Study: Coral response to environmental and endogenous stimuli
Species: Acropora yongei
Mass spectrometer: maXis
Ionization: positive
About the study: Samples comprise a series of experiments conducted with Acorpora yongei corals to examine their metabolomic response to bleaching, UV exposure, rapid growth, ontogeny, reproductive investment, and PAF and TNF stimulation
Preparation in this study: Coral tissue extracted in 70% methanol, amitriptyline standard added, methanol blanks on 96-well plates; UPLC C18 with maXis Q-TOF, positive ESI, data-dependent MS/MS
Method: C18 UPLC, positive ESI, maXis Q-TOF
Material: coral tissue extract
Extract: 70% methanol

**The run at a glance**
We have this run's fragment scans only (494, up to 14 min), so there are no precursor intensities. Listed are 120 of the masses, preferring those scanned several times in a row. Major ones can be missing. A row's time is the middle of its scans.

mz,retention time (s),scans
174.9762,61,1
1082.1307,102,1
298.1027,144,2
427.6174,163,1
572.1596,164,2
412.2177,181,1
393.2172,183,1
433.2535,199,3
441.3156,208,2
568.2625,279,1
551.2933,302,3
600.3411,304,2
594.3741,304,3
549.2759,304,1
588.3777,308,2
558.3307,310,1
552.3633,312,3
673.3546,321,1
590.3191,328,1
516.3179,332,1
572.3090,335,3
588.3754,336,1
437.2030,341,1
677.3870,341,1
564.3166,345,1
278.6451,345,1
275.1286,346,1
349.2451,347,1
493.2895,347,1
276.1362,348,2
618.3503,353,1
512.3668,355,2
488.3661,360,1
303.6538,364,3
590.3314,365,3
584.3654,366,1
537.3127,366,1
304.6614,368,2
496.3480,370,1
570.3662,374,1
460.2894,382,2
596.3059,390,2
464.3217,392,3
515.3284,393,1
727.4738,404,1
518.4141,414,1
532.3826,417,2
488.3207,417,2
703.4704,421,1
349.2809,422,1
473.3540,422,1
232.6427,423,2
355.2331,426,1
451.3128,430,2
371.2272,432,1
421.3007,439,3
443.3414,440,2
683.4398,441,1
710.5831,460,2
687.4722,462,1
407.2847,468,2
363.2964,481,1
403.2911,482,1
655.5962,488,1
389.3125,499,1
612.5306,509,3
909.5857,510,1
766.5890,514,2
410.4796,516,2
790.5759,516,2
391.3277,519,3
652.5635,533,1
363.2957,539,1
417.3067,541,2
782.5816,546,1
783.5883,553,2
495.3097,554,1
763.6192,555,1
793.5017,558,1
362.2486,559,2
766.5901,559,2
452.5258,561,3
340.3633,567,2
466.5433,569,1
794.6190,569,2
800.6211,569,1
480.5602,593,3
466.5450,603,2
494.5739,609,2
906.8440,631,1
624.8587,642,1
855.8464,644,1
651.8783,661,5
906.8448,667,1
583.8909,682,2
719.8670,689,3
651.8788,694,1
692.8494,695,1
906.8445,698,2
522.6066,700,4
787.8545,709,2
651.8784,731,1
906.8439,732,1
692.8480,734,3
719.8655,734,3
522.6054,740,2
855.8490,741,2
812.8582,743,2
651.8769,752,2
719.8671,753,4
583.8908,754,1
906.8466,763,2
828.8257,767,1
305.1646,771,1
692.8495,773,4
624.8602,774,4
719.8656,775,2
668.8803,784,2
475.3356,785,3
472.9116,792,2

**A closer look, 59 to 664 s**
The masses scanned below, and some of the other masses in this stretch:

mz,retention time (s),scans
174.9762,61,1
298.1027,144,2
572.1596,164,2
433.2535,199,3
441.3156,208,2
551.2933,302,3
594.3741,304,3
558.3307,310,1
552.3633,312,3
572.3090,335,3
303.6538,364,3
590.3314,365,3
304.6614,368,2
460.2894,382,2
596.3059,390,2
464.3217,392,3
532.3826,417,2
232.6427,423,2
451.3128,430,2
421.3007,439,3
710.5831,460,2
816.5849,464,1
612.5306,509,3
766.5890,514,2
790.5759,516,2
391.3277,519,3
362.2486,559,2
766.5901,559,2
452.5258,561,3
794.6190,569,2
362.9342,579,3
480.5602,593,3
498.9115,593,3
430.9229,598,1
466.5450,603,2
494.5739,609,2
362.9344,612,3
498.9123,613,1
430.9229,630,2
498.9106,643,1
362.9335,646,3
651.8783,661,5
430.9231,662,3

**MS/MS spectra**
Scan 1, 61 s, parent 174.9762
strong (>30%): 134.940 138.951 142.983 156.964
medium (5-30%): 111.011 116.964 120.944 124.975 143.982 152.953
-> Likely inorganic or metal-containing ion. A better scan would help confirm this. (p = 0.59)

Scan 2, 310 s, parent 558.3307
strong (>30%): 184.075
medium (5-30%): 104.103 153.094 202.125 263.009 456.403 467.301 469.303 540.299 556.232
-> [M]+ of C27H49N3O7P; probably CCCCCCCCCCCCCCCC(=O)Nc1cc([N+](=O)[O-])ccc1OP(=O)(O)OCC[N+](C)(C)C or a near isomer. (p = 0.71)

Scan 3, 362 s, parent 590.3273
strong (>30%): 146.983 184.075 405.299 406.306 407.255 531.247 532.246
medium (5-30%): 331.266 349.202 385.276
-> Tentatively the lipid LPC 22:6 (C30H50NO7P, [M+Na]+). A better scan would help confirm this. (p = 0.56).
Peak formulas, by exact mass:
331.266 = C22H35O2+
531.247 = C27H41NaO7P+ (C3H9N lost)
532.246 = C26H40NNaO7P+ (C4H10 lost)

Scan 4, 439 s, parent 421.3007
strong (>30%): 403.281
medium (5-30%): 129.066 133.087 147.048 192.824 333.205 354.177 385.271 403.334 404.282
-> Ion formula probably C25H41O5+. A better scan would help confirm this. (p = 0.77).
Peak formulas, by exact mass:
333.205 = C20H29O4+ (C5H12O lost)
385.271 = C25H37O3+ (2 H2O lost)
403.281 = C25H39O4+ (H2O lost)

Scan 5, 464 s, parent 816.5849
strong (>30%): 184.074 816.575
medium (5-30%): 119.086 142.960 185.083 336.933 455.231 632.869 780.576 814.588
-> Tentatively the lipid PC 36:3;O2 (C44H82NO10P, [M+H]+). A better scan would help confirm this. (p = 0.68).
Peak formulas, by exact mass:
119.086 = C9H11+
816.575 = precursor

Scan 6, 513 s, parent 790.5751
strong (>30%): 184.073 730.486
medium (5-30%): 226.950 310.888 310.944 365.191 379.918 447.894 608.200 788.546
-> Tentatively the lipid PC O-38:6;O (C46H82NO8P, [M+H-H2O]+). Some main peaks are unassigned, so the spectrum may be mixed.

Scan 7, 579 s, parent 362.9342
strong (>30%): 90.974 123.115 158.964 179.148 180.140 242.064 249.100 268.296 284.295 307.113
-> Likely inorganic or metal-containing ion. A better scan would help confirm this. (p = 0.69)

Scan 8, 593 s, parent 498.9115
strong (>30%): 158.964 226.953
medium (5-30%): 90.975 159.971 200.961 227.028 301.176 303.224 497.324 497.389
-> Likely inorganic or metal-containing ion. A better scan would help confirm this. (p = 0.70)

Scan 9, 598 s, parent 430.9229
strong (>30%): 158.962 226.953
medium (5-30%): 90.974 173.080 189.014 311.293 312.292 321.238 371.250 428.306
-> Likely inorganic or metal-containing ion. (p = 0.80)

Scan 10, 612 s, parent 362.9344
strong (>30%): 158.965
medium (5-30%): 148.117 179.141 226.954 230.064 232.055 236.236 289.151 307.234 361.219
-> Likely inorganic or metal-containing ion. A better scan would help confirm this. (p = 0.72)

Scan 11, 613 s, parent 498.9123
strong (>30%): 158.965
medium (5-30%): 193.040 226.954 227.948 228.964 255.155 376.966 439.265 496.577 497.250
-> Likely inorganic or metal-containing ion. A better scan would help confirm this. (p = 0.67)

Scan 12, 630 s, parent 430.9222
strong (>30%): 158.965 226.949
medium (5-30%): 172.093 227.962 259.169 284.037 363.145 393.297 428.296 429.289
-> Likely inorganic or metal-containing ion. A better scan would help confirm this. (p = 0.75)

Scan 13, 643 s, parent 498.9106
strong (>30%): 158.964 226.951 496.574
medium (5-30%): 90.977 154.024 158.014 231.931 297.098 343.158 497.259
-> Likely inorganic or metal-containing ion. A better scan would help confirm this. (p = 0.72)

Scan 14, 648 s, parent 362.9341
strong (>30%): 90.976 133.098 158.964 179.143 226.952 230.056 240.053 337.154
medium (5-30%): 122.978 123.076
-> Likely inorganic or metal-containing ion. A better scan would help confirm this. (p = 0.68)

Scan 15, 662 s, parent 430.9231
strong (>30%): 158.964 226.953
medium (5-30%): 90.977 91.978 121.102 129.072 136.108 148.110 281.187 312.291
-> Likely inorganic or metal-containing ion. A better scan would help confirm this. (p = 0.69)

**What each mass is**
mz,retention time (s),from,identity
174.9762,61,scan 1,probably an inorganic or metal-containing ion
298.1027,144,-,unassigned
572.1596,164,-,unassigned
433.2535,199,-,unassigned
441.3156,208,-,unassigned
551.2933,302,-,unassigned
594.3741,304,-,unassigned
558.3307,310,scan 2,"likely CCCCCCCCCCCCCCCC(=O)Nc1cc([N+](=O)[O-])ccc1OP(=O)(O)OCC[N+](C)(C)C or an isomer, C27H49N3O7P [M]+"
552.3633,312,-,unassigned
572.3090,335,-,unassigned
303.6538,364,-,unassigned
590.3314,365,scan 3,"tentatively LPC 22:6, C30H50NO7P [M+Na]+"
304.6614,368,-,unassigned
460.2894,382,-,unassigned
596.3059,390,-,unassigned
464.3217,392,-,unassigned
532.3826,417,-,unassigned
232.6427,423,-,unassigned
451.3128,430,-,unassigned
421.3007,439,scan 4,tentatively C25H41O5+
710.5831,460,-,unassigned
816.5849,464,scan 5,"tentatively PC 36:3;O2, C44H82NO10P [M+H]+"
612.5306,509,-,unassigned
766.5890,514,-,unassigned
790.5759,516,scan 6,"tentatively PC O-38:6;O, C46H82NO8P [M+H-H2O]+ (the spectrum may be mixed)"
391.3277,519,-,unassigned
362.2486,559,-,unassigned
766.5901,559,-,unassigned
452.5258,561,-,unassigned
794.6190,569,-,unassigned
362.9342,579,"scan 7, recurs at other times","probably an inorganic or metal-containing ion (perhaps background, or a peak's tail)"
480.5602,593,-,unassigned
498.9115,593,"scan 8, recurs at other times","probably an inorganic or metal-containing ion (perhaps background, or a peak's tail)"
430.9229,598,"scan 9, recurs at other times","probably an inorganic or metal-containing ion (perhaps background, or a peak's tail)"
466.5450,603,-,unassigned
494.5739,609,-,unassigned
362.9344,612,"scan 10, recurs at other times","probably an inorganic or metal-containing ion (perhaps background, or a peak's tail)"
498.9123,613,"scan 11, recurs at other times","probably an inorganic or metal-containing ion (perhaps background, or a peak's tail)"
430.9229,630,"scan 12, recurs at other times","probably an inorganic or metal-containing ion (perhaps background, or a peak's tail)"
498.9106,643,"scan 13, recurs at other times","probably an inorganic or metal-containing ion (perhaps background, or a peak's tail)"
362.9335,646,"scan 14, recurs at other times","probably an inorganic or metal-containing ion (perhaps background, or a peak's tail)"
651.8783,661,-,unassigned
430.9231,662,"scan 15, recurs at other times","probably an inorganic or metal-containing ion (perhaps background, or a peak's tail)"